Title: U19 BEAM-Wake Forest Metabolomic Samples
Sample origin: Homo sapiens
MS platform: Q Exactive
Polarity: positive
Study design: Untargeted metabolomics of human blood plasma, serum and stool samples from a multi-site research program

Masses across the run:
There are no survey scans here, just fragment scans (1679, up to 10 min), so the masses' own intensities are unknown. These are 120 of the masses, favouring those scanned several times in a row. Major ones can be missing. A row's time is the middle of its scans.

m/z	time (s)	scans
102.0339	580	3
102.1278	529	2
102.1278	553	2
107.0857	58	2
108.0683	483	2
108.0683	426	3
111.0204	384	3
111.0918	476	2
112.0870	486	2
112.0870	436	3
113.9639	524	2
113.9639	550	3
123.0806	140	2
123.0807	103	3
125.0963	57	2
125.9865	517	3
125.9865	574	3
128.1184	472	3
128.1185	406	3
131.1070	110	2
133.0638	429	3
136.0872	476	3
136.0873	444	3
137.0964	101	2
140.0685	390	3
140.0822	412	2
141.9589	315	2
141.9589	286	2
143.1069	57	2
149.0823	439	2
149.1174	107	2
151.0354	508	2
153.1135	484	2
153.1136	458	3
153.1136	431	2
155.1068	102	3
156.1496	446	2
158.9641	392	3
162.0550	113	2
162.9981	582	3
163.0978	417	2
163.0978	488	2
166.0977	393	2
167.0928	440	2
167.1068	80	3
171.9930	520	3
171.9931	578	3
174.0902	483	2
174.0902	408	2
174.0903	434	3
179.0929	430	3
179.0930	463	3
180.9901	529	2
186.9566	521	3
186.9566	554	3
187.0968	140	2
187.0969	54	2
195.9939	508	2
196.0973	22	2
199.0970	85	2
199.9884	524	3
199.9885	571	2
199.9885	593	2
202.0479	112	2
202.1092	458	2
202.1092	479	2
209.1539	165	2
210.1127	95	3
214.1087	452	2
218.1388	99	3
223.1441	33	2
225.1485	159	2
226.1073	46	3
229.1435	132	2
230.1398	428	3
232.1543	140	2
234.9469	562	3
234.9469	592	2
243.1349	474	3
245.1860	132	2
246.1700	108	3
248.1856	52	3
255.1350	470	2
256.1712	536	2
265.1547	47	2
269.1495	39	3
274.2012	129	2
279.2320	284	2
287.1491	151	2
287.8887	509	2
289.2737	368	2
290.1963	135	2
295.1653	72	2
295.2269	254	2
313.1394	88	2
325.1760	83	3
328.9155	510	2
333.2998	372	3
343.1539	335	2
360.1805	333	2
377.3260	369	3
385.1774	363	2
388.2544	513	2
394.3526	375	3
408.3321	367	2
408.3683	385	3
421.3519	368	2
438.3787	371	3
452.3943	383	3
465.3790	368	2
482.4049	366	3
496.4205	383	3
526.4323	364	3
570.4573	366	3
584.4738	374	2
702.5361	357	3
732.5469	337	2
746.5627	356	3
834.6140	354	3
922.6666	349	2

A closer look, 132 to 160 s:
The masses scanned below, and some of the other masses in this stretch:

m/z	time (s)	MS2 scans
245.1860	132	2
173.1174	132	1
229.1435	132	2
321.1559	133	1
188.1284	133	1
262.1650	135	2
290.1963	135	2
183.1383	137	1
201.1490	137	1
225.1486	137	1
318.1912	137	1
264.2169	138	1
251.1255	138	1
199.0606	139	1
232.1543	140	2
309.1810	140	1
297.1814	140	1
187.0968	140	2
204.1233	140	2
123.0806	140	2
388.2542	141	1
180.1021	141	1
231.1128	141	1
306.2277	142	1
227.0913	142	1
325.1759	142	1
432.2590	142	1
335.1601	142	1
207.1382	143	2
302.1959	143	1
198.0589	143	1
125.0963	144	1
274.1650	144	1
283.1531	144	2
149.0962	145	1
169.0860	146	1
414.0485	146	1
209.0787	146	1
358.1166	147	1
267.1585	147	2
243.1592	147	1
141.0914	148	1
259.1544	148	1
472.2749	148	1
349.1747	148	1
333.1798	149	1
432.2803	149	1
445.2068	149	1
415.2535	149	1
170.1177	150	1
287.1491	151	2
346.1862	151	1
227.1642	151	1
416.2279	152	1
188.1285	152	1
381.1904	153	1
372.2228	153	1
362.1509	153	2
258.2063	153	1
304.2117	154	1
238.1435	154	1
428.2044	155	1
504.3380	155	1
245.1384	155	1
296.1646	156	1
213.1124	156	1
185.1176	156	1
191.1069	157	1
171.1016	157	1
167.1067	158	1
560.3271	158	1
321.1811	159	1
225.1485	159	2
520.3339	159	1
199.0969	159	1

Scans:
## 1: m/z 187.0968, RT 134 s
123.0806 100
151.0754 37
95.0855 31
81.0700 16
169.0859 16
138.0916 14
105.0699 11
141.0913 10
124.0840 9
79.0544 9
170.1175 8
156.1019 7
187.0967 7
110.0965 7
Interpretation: Composition C9H15O4+; not identified further.
Assigned peaks: 79.0544 C6H7+; 81.0700 C6H9+; 95.0855 C7H11+ (loss of C2H4O4); 105.0699 C8H9+; 123.0806 C8H11O+ (loss of CH2O2 + H2O); 141.0913 C8H13O2+ (loss of CH2O2); 151.0754 C9H11O2+ (loss of 2 H2O); 169.0859 C9H13O3+ (loss of H2O); 187.0967 C9H15O4+ precursor

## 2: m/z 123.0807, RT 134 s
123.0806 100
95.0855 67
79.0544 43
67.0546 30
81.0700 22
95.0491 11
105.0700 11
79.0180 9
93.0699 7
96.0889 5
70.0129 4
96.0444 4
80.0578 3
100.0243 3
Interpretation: Composition C8H11O+; not identified further.
Assigned peaks: 67.0546 C5H7+ (loss of C3H4O); 79.0180 C5H3O+ (loss of C3H8); 79.0544 C6H7+ (loss of C2H4O); 81.0700 C6H9+ (loss of C2H2O); 93.0699 C7H9+ (loss of CH2O); 95.0491 C6H7O+ (loss of C2H4); 95.0855 C7H11+ (loss of CO); 105.0700 C8H9+ (loss of H2O); 123.0806 C8H11O+ precursor

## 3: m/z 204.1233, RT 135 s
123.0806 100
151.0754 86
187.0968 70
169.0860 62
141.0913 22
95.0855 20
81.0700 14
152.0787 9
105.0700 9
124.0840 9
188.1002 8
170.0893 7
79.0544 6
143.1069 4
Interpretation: Composition C9H18NO4+; not identified further.
Assigned peaks: 79.0544 C6H7+; 81.0700 C6H9+; 95.0855 C7H11+; 105.0700 C8H9+; 123.0806 C8H11O+; 141.0913 C8H13O2+ (loss of CH5NO2); 151.0754 C9H11O2+ (loss of 2 H2O + NH3); 169.0860 C9H13O3+ (loss of H2O + NH3); 187.0968 C9H15O4+ (loss of NH3)

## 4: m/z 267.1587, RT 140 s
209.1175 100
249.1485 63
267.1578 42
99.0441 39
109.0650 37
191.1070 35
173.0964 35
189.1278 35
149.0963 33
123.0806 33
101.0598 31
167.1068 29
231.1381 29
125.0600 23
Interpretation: Composition C15H23O4+; not identified further.
Assigned peaks: 99.0441 C5H7O2+; 101.0598 C5H9O2+; 109.0650 C7H9O+; 123.0806 C8H11O+; 125.0600 C7H9O2+; 149.0963 C10H13O+; 167.1068 C10H15O2+; 173.0964 C12H13O+; 189.1278 C13H17O+ (loss of C2H6O3); 191.1070 C12H15O2+ (loss of C3H8O2); 209.1175 C12H17O3+ (loss of C3H6O); 231.1381 C15H19O2+ (loss of 2 H2O); 249.1485 C15H21O3+ (loss of H2O); 267.1578 C15H23O4+ precursor

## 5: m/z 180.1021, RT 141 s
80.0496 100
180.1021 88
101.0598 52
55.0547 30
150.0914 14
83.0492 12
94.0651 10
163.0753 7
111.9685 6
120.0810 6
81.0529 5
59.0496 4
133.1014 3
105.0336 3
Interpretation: Composition C10H14NO2+; not identified further.
Assigned peaks: 55.0547 C4H7+; 59.0496 C3H7O+; 80.0496 C5H6N+; 83.0492 C5H7O+ (loss of C5H7NO); 94.0651 C6H8N+ (loss of C4H6O2); 101.0598 C5H9O2+ (loss of C5H5N); 120.0810 C8H10N+ (loss of C2H4O2); 150.0914 C9H12NO+ (loss of CH2O); 163.0753 C10H11O2+ (loss of NH3); 180.1021 C10H14NO2+ precursor

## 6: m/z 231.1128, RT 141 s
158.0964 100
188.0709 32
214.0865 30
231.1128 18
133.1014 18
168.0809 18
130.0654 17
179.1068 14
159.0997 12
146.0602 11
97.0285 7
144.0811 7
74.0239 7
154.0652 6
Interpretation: Tentative: Tetrahydroharman-3-carboxylic acid (C13H14N2O2, [M+H]+), [nH]1c2c(c3ccccc13)CC(C(=O)O)NC2C, or a close isomer.
Assigned peaks: 74.0239 C2H4NO2+; 130.0654 C9H8N+; 144.0811 C10H10N+ (loss of C3H5NO2); 146.0602 C9H8NO+ (loss of C4H7NO); 154.0652 C11H8N+ (loss of C2H7NO2); 158.0964 C11H12N+ (loss of C2H3NO2); 168.0809 C12H10N+ (loss of CH5NO2); 188.0709 C11H10NO2+ (loss of C2H5N); 214.0865 C13H12NO2+ (loss of NH3); 231.1128 C13H15N2O2+ precursor

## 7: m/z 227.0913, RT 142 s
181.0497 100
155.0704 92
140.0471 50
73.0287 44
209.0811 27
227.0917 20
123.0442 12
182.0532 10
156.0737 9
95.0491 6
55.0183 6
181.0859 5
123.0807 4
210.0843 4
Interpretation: Ion C11H15O5+, likely [M+H]+ of C11H14O5; structure open.
Structure candidates for C11H14O5 [M+H]+, most likely first: COc1cc(C(=O)CCO)cc(OC)c1O: 44%; COc1cc(C(=O)CCO)cc(CO)c1O: 3%; other: 53%
Assigned peaks: 55.0183 C3H3O+; 73.0287 C3H5O2+; 95.0491 C6H7O+; 123.0442 C7H7O2+; 140.0471 C7H8O3+•; 155.0704 C8H11O3+ (loss of C3H4O2); 181.0497 C9H9O4+ (loss of C2H6O); 181.0859 C10H13O3+ (loss of CH2O2); 209.0811 C11H13O4+ (loss of H2O); 227.0917 C11H15O5+ precursor

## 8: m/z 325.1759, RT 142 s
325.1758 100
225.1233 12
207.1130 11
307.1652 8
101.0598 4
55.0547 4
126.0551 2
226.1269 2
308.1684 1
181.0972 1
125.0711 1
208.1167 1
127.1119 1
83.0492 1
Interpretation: Composition C16H25N2O5+; not identified further. Another ion of the same compound would help confirm this.
Assigned peaks: 55.0547 C4H7+; 83.0492 C5H7O+; 101.0598 C5H9O2+; 125.0711 C6H9N2O+; 126.0551 C6H8NO2+; 127.1119 C8H15O+; 181.0972 C9H13N2O2+; 207.1130 C11H15N2O2+; 225.1233 C11H17N2O3+; 307.1652 C16H23N2O4+ (loss of H2O); 325.1758 C16H25N2O5+ precursor

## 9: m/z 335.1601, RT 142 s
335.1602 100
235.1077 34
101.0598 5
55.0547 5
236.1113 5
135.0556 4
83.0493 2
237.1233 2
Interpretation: Best ion formula, uncertain: C17H23N2O5+. Another ion of the same compound would help confirm this.
Assigned peaks: 55.0547 C4H7+; 83.0493 C5H7O+; 101.0598 C5H9O2+; 135.0556 C7H7N2O+; 235.1077 C12H15N2O3+; 237.1233 C12H17N2O3+ (loss of C5H6O2); 335.1602 C17H23N2O5+ precursor

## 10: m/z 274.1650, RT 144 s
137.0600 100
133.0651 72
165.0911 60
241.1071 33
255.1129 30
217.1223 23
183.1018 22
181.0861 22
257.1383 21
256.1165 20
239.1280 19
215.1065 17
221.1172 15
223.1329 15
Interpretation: Ion C13H24NO5+, likely [M+NH4]+ of C13H20O5; structure open.
Structure candidates for C13H20O5 [M+NH4]+, most likely first: 2-[4-(3-Hydroxypropyl)-2-methoxyphenoxy]-1,3-propanediol, COc1cc(CCCO)ccc1OC(CO)CO: 11%; other: 89%
Assigned peaks: 133.0651 C9H9O+; 137.0600 C8H9O2+; 165.0911 C10H13O2+; 181.0861 C10H13O3+; 183.1018 C10H15O3+ (loss of C3H9NO2); 221.1172 C13H17O3+ (loss of 2 H2O + NH3); 239.1280 C13H19O4+ (loss of H2O + NH3); 257.1383 C13H21O5+ (loss of NH3)

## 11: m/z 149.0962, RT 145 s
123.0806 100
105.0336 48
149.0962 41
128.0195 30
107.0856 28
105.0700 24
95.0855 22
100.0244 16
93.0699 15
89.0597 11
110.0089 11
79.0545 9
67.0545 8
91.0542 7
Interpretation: Composition C10H13O+; not identified further.
Assigned peaks: 67.0545 C5H7+ (loss of C5H6O); 79.0545 C6H7+ (loss of C4H6O); 91.0542 C7H7+ (loss of C3H6O); 93.0699 C7H9+ (loss of C3H4O); 95.0855 C7H11+ (loss of C3H2O); 105.0336 C7H5O+ (loss of C3H8); 105.0700 C8H9+ (loss of C2H4O); 107.0856 C8H11+ (loss of C2H2O); 123.0806 C8H11O+ (loss of C2H2); 149.0962 C10H13O+ precursor

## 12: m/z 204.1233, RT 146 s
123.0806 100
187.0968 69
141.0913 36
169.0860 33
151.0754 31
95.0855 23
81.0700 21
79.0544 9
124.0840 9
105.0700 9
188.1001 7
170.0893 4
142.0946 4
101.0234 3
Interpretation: Composition C9H18NO4+; not identified further.
Assigned peaks: 79.0544 C6H7+; 81.0700 C6H9+; 95.0855 C7H11+; 105.0700 C8H9+; 123.0806 C8H11O+; 141.0913 C8H13O2+ (loss of CH5NO2); 151.0754 C9H11O2+ (loss of 2 H2O + NH3); 169.0860 C9H13O3+ (loss of H2O + NH3); 187.0968 C9H15O4+ (loss of NH3)

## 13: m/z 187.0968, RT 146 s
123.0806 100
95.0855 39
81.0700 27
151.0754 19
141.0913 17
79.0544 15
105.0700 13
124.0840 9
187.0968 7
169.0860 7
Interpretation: Composition C9H15O4+; not identified further.
Assigned peaks: 79.0544 C6H7+; 81.0700 C6H9+; 95.0855 C7H11+ (loss of C2H4O4); 105.0700 C8H9+; 123.0806 C8H11O+ (loss of CH2O2 + H2O); 141.0913 C8H13O2+ (loss of CH2O2); 151.0754 C9H11O2+ (loss of 2 H2O); 169.0860 C9H13O3+ (loss of H2O); 187.0968 C9H15O4+ precursor

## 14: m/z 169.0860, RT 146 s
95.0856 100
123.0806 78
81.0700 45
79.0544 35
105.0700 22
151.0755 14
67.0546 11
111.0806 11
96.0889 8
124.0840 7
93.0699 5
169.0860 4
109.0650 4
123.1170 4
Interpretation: Composition C9H13O3+; not identified further.
Assigned peaks: 67.0546 C5H7+; 79.0544 C6H7+ (loss of C3H6O3); 81.0700 C6H9+ (loss of C3H4O3); 93.0699 C7H9+ (loss of C2H4O3); 95.0856 C7H11+ (loss of C2H2O3); 105.0700 C8H9+ (loss of CH2O2 + H2O); 109.0650 C7H9O+ (loss of C2H4O2); 111.0806 C7H11O+ (loss of C2H2O2); 123.0806 C8H11O+ (loss of CH2O2); 151.0755 C9H11O2+ (loss of H2O); 169.0860 C9H13O3+ precursor

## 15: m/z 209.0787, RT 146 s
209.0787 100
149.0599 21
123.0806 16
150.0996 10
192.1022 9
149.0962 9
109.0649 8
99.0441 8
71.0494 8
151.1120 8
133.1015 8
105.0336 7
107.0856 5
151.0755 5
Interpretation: Ion C9H14NaO4+, likely [M+Na]+ of C9H14O4; structure open. Another ion of the same compound would help confirm this.
Assigned peaks: 71.0494 C4H7O+; 99.0441 C5H7O2+; 105.0336 C7H5O+; 107.0856 C8H11+; 109.0649 C7H9O+; 123.0806 C8H11O+ (loss of CH3NaO3); 149.0599 C9H9O2+; 151.0755 C9H11O2+; 209.0787 C9H14NaO4+ precursor

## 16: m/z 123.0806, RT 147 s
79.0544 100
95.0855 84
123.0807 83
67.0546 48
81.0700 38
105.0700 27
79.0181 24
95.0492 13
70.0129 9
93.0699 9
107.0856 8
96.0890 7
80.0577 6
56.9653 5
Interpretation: Composition C8H11O+; not identified further.
Assigned peaks: 67.0546 C5H7+ (loss of C3H4O); 79.0181 C5H3O+ (loss of C3H8); 79.0544 C6H7+ (loss of C2H4O); 81.0700 C6H9+ (loss of C2H2O); 93.0699 C7H9+ (loss of CH2O); 95.0492 C6H7O+ (loss of C2H4); 95.0855 C7H11+ (loss of CO); 105.0700 C8H9+ (loss of H2O); 123.0807 C8H11O+ precursor

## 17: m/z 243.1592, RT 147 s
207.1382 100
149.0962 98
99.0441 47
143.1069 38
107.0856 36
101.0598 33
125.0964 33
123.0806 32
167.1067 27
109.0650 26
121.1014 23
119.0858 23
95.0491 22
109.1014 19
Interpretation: Ion C13H23O4+, likely [M+H]+ of C13H22O4; structure open.
Assigned peaks: 95.0491 C6H7O+; 99.0441 C5H7O2+; 101.0598 C5H9O2+; 107.0856 C8H11+; 109.0650 C7H9O+; 109.1014 C8H13+; 119.0858 C9H11+; 121.1014 C9H13+; 123.0806 C8H11O+; 125.0964 C8H13O+; 143.1069 C8H15O2+; 149.0962 C10H13O+; 167.1067 C10H15O2+ (loss of C3H8O2); 207.1382 C13H19O2+ (loss of 2 H2O)

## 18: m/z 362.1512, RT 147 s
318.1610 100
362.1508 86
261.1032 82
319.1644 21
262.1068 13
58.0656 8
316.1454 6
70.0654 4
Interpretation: Putatively Levofloxacin (C18H20FN3O4, [M+H]+): O=c1c(C(=O)O)cn2c3c(c(N4CCN(C)CC4)c(F)cc13)OCC2C.
Assigned peaks: 58.0656 C3H8N+; 70.0654 C4H8N+; 316.1454 C17H19FN3O2+ (loss of CH2O2); 318.1610 C17H21FN3O2+ (loss of CO2); 362.1508 C18H21FN3O4+ precursor

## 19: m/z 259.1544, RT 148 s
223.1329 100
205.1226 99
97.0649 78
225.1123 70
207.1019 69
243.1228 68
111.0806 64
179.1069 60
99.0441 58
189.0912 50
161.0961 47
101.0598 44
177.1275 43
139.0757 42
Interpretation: Composition C13H23O5+; not identified further.
Assigned peaks: 97.0649 C6H9O+; 99.0441 C5H7O2+; 101.0598 C5H9O2+; 111.0806 C7H11O+; 139.0757 C8H11O2+; 161.0961 C11H13O+; 177.1275 C12H17O+; 179.1069 C11H15O2+; 189.0912 C12H13O2+; 205.1226 C13H17O2+ (loss of 3 H2O); 207.1019 C12H15O3+; 223.1329 C13H19O3+ (loss of 2 H2O); 225.1123 C12H17O4+; 243.1228 C12H19O5+ (loss of CH4)

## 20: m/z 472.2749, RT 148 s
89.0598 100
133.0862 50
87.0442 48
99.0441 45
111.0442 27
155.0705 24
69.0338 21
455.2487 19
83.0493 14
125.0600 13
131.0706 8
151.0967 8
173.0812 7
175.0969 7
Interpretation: Ion C20H42NO11+, likely [M+NH4]+ of C20H38O11; structure open.
Structure candidates for C20H38O11 [M+NH4]+, most likely first: OCCOCCOCCOCCOC1COC2C(OCCOCCOCCO)COC12 (in silico): 12%; OCCOCCOCCOCCOC=COC=COCCOCCOCCOCCO (in silico): 3%; other: 85%
Assigned peaks: 69.0338 C4H5O+; 83.0493 C5H7O+; 87.0442 C4H7O2+; 89.0598 C4H9O2+; 99.0441 C5H7O2+; 111.0442 C6H7O2+; 125.0600 C7H9O2+; 131.0706 C6H11O3+; 133.0862 C6H13O3+; 151.0967 C6H15O4+; 155.0705 C8H11O3+; 173.0812 C8H13O4+; 175.0969 C8H15O4+; 455.2487 C20H39O11+ (loss of NH3)

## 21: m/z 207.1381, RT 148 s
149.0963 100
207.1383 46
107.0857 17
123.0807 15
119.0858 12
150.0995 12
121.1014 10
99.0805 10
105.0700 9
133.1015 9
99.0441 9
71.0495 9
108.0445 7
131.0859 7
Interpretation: Appears at about the same time as scan 17, and together they fit one molecule, C13H22O4, as [M+H]+ there and [M+H-2H2O]+ here. So this ion is probably C13H19O2+.
Assigned peaks: 71.0495 C4H7O+; 99.0441 C5H7O2+; 99.0805 C6H11O+; 105.0700 C8H9+; 107.0857 C8H11+; 119.0858 C9H11+ (loss of C4H8O2); 121.1014 C9H13+ (loss of C4H6O2); 123.0807 C8H11O+ (loss of C5H8O); 131.0859 C10H11+ (loss of C3H8O2); 133.1015 C10H13+ (loss of C3H6O2); 149.0963 C10H13O+ (loss of C3H6O); 207.1383 C13H19O2+ precursor

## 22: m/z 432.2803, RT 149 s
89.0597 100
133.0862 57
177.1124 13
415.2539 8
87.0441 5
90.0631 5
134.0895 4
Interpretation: Likely Nonaethylene glycol, OCCOCCOCCOCCOCCOCCOCCOCCOCCO (C18H38O10, [M+NH4]+).
Structure candidates for C18H38O10 [M+NH4]+, most likely first: Nonaethylene glycol, OCCOCCOCCOCCOCCOCCOCCOCCOCCO: 88%; other: 12%
Assigned peaks: 87.0441 C4H7O2+; 89.0597 C4H9O2+; 133.0862 C6H13O3+; 177.1124 C8H17O4+; 415.2539 C18H39O10+ (loss of NH3)

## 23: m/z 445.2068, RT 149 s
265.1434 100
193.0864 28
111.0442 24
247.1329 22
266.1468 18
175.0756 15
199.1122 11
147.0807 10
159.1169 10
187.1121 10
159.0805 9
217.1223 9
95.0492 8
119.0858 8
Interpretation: C21H32O10, [M+H]+, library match (level 2). SMILES CC(C=CC1(O)C2(C)COC1(C)CC(OC1OC(CO)C(O)C(O)C1O)C2)=CC(=O)O Stereochemistry is not determined.
Assigned peaks: 95.0492 C6H7O+; 111.0442 C6H7O2+; 119.0858 C9H11+; 147.0807 C10H11O+; 159.0805 C11H11O+; 159.1169 C12H15+; 175.0756 C11H11O2+; 187.1121 C13H15O+; 193.0864 C11H13O3+; 199.1122 C14H15O+; 217.1223 C14H17O2+; 247.1329 C15H19O3+; 265.1434 C15H21O4+

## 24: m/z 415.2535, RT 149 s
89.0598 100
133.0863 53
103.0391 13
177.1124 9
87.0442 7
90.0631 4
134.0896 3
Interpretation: Appears at about the same time as scan 22, and together they fit one molecule, C18H38O10, as [M+NH4]+ there and [M+H]+ here. Formula C18H38O10, ion [M+H]+. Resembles Nonaethylene glycol (OCCOCCOCCOCCOCCOCCOCCOCCOCCO) but not peak for peak; possibly an isomer.
Assigned peaks: 87.0442 C4H7O2+; 89.0598 C4H9O2+; 133.0863 C6H13O3+; 177.1124 C8H17O4+

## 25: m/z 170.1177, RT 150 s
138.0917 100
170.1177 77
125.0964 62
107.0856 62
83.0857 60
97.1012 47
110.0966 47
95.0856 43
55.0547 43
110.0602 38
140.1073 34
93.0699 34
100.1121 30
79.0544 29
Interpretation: Composition C9H16NO2+; not identified further.
Assigned peaks: 55.0547 C4H7+; 79.0544 C6H7+ (loss of C3H9NO2); 83.0857 C6H11+ (loss of C3H5NO2); 93.0699 C7H9+ (loss of C2H7NO2); 95.0856 C7H11+ (loss of C2H5NO2); 97.1012 C7H13+ (loss of C2H3NO2); 100.1121 C6H14N+ (loss of C3H2O2); 107.0856 C8H11+ (loss of CH5NO2); 110.0602 C6H8NO+ (loss of C3H8O); 110.0966 C7H12N+ (loss of C2H4O2); 125.0964 C8H13O+ (loss of CH3NO); 138.0917 C8H12NO+ (loss of CH4O); 140.1073 C8H14NO+ (loss of CH2O); 170.1177 C9H16NO2+ precursor

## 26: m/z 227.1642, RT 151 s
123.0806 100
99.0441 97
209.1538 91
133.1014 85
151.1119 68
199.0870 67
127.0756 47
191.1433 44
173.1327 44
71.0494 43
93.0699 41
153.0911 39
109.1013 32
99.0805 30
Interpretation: Level 3: related to the [M+H]+ ion of 7-methylidene-10-oxo-4-propan-2-ylundec-5-enoic acid, C=C(C=CC(CCC(=O)O)C(C)C)CCC(C)=O, with -C2H2 (-26.0157 Da). So [M+H]+ of C13H22O3. Treat the relationship as a lead only.
Assigned peaks: 71.0494 C4H7O+; 93.0699 C7H9+; 99.0441 C5H7O2+; 109.1013 C8H13+; 123.0806 C8H11O+; 127.0756 C7H11O2+; 133.1014 C10H13+; 151.1119 C10H15O+ (loss of C3H8O2); 153.0911 C9H13O2+ (loss of C4H10O); 173.1327 C13H17+ (loss of 3 H2O); 191.1433 C13H19O+ (loss of 2 H2O); 209.1538 C13H21O2+ (loss of H2O)

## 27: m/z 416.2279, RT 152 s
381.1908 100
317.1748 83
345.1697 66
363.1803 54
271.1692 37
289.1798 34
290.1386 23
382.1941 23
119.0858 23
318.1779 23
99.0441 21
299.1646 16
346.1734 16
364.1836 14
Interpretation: Ion C20H34NO8+, likely [M+NH4]+ of C20H30O8; structure open.
Assigned peaks: 99.0441 C5H7O2+; 119.0858 C9H11+; 271.1692 C18H23O2+; 289.1798 C18H25O3+; 299.1646 C19H23O3+; 317.1748 C19H25O4+; 345.1697 C20H25O5+; 363.1803 C20H27O6+ (loss of 2 H2O + NH3); 381.1908 C20H29O7+ (loss of H2O + NH3)

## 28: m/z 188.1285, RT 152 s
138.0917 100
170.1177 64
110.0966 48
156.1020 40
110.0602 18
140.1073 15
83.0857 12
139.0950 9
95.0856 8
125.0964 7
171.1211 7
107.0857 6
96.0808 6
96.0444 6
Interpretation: Ion C9H18NO3+, likely [M+H]+ of C9H17NO3; structure open.
Assigned peaks: 83.0857 C6H11+; 95.0856 C7H11+ (loss of C2H7NO3); 96.0444 C5H6NO+; 96.0808 C6H10N+ (loss of C3H8O3); 107.0857 C8H11+; 110.0602 C6H8NO+; 110.0966 C7H12N+ (loss of C2H6O3); 125.0964 C8H13O+ (loss of CH5NO2); 138.0917 C8H12NO+; 140.1073 C8H14NO+ (loss of CH4O2); 156.1020 C8H14NO2+ (loss of CH4O); 170.1177 C9H16NO2+ (loss of H2O)

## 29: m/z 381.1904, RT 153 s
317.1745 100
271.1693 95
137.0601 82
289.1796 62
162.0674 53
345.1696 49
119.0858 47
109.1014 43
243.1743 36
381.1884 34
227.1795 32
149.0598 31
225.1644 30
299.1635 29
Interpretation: Appears at about the same time as scan 27, and the two masses fit one molecule, C20H30O8, as [M+NH4]+ there and [M+H-H2O]+ here. Going by this scan only: Losses from the precursor: 2 H2O to 345.1696, CH2O2 + H2O to 317.1745. By mass alone: 137.0601 C8H9O2+, 119.0858 C9H11+, 109.1014 C8H13+.

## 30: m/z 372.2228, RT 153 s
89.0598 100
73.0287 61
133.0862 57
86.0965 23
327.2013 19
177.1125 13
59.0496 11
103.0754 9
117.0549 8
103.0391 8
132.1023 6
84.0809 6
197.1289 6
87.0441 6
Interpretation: Best ion formula, uncertain: C15H34NO9+.
Assigned peaks: 59.0496 C3H7O+; 73.0287 C3H5O2+; 87.0441 C4H7O2+; 89.0598 C4H9O2+; 103.0391 C4H7O3+; 103.0754 C5H11O2+; 117.0549 C5H9O3+; 133.0862 C6H13O3+; 177.1125 C8H17O4+; 327.2013 C14H31O8+ (loss of CH3NO)

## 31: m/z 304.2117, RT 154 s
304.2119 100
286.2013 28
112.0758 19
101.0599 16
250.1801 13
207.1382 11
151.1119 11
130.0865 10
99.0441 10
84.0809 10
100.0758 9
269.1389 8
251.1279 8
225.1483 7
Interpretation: Ion C15H30NO5+, likely [M+H]+ of C15H29NO5; structure open.
Assigned peaks: 84.0809 C5H10N+; 99.0441 C5H7O2+; 100.0758 C5H10NO+; 101.0599 C5H9O2+; 112.0758 C6H10NO+; 130.0865 C6H12NO2+; 151.1119 C10H15O+; 207.1382 C13H19O2+; 225.1483 C13H21O3+; 250.1801 C15H24NO2+ (loss of 3 H2O); 286.2013 C15H28NO4+ (loss of H2O); 304.2119 C15H30NO5+ precursor

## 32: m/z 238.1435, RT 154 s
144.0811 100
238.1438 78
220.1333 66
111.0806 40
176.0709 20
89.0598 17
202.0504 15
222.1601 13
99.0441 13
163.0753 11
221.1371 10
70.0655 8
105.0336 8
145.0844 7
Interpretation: Best ion formula, uncertain: C13H20NO3+.
Assigned peaks: 70.0655 C4H8N+; 99.0441 C5H7O2+; 105.0336 C7H5O+; 111.0806 C7H11O+; 144.0811 C10H10N+; 163.0753 C10H11O2+ (loss of C3H9NO); 176.0709 C10H10NO2+; 220.1333 C13H18NO2+ (loss of H2O); 238.1438 C13H20NO3+ precursor

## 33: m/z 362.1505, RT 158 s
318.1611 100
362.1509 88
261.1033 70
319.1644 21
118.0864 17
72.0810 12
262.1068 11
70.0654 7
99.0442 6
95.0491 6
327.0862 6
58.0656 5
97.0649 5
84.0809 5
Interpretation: [M+H]+ of C18H20FN3O4; best candidate, uncertain: Levofloxacin, CC1COc2c(N3CCN(C)CC3)c(F)cc3c(=O)c(C(=O)O)cn1c23. Class: Quinolines and derivatives.
Structure candidates for C18H20FN3O4 [M+H]+, most likely first: Levofloxacin, CC1COc2c(N3CCN(C)CC3)c(F)cc3c(=O)c(C(=O)O)cn1c23: 58%; other: 42%
Assigned peaks: 58.0656 C3H8N+; 70.0654 C4H8N+; 72.0810 C4H10N+; 84.0809 C5H10N+; 95.0491 C6H7O+; 97.0649 C6H9O+; 99.0442 C5H7O2+; 118.0864 C5H12NO2+; 318.1611 C17H21FN3O2+ (loss of CO2); 362.1509 C18H21FN3O4+ precursor

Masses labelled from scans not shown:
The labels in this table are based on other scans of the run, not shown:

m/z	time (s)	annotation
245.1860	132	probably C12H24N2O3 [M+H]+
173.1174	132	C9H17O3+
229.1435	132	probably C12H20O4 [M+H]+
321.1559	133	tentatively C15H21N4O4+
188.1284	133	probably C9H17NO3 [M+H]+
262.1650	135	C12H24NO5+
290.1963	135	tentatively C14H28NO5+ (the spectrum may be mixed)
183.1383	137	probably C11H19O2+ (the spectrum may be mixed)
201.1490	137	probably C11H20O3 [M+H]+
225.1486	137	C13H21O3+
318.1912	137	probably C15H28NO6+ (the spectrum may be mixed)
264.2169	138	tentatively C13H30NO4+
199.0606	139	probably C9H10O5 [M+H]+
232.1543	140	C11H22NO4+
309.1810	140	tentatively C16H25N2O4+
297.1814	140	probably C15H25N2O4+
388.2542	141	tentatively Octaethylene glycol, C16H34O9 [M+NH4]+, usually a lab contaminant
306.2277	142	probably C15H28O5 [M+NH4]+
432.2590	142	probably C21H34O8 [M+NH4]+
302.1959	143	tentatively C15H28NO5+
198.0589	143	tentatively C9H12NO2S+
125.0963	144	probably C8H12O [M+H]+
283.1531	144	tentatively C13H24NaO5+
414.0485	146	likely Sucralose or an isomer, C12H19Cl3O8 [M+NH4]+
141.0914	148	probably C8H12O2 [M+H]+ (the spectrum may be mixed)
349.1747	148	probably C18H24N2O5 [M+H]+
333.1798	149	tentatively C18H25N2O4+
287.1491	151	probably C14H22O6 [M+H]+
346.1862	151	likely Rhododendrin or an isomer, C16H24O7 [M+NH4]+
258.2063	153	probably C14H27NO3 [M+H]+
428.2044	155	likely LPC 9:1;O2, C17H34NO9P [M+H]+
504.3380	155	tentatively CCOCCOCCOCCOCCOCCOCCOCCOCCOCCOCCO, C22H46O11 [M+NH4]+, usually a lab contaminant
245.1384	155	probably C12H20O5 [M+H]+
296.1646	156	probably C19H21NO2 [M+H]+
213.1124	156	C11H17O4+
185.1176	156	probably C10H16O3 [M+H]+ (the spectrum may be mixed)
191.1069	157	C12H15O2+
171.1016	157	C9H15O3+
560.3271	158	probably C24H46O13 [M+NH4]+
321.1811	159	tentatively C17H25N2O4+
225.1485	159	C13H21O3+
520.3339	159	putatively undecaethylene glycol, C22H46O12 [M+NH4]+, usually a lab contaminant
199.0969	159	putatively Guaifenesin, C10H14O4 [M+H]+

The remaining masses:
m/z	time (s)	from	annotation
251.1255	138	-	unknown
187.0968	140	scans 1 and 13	C9H15O4+
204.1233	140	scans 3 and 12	C9H18NO4+
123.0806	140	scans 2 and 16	C8H11O+
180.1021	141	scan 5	C10H14NO2+
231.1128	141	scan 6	tentatively Tetrahydroharman-3-carboxylic acid or an isomer, C13H14N2O2 [M+H]+
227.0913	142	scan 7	probably C11H14O5 [M+H]+
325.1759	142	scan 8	probably C16H25N2O5+
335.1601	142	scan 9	tentatively C17H23N2O5+
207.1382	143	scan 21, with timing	probably [M+H-2H2O]+ of the molecule that gives 243.1592 (C13H22O4)
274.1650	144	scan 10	probably C13H20O5 [M+NH4]+
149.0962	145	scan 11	C10H13O+
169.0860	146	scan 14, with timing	probably [M+H-H2O]+ of the molecule that gives 209.0787 (C9H14O4)
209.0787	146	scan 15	probably C9H14O4 [M+Na]+
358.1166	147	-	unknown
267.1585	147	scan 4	C15H23O4+
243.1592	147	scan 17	probably C13H22O4 [M+H]+
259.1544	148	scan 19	C13H23O5+
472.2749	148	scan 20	probably C20H38O11 [M+NH4]+
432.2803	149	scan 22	likely Nonaethylene glycol, C18H38O10 [M+NH4]+, usually a lab contaminant
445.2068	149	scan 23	putatively CC(C=CC1(O)C2(C)COC1(C)CC(OC1OC(CO)C(O)C(O)C1O)C2)=CC(=O)O or an isomer, C21H32O10 [M+H]+
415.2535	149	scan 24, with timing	probably [M+H]+ of the molecule that gives 432.2803 (likely Nonaethylene glycol), usually a lab contaminant
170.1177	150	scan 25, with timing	probably [M+H-H2O]+ of the molecule that gives 188.1285 (C9H17NO3)
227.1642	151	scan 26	probably C13H22O3 [M+H]+
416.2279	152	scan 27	probably C20H30O8 [M+NH4]+
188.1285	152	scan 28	probably C9H17NO3 [M+H]+
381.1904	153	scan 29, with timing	probably [M+H-H2O]+ of the molecule that gives 416.2279 (C20H30O8)
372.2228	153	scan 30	tentatively C15H34NO9+
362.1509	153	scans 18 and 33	putatively Levofloxacin, C18H20FN3O4 [M+H]+
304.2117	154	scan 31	probably C15H29NO5 [M+H]+
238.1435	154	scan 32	tentatively C13H20NO3+
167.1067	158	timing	probably [M+H-H2O]+ of the molecule that gives 185.1176 (C10H16O3)

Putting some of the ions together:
- At 146 s, 2 masses probably come from one molecule, C9H14O4: 209.0787 [M+Na]+ and 169.0860 [M+H-H2O]+.
- At 147 s, 2 masses probably come from one molecule, C13H22O4: 243.1592 [M+H]+ and 207.1382 [M+H-2H2O]+.
- At 149 s, 2 masses probably come from one molecule, likely Nonaethylene glycol (C18H38O10), usually a lab contaminant: 432.2803 [M+NH4]+ and 415.2535 [M+H]+.
- At 152 s, 2 masses probably come from one molecule, C20H30O8: 416.2279 [M+NH4]+ and 381.1904 [M+H-H2O]+.
- At 152 s, 2 masses probably come from one molecule, C9H17NO3: 188.1285 [M+H]+ and 170.1177 [M+H-H2O]+.
- At 156 s, 2 masses probably come from one molecule, C10H16O3: 185.1176 [M+H]+ and 167.1067 [M+H-H2O]+.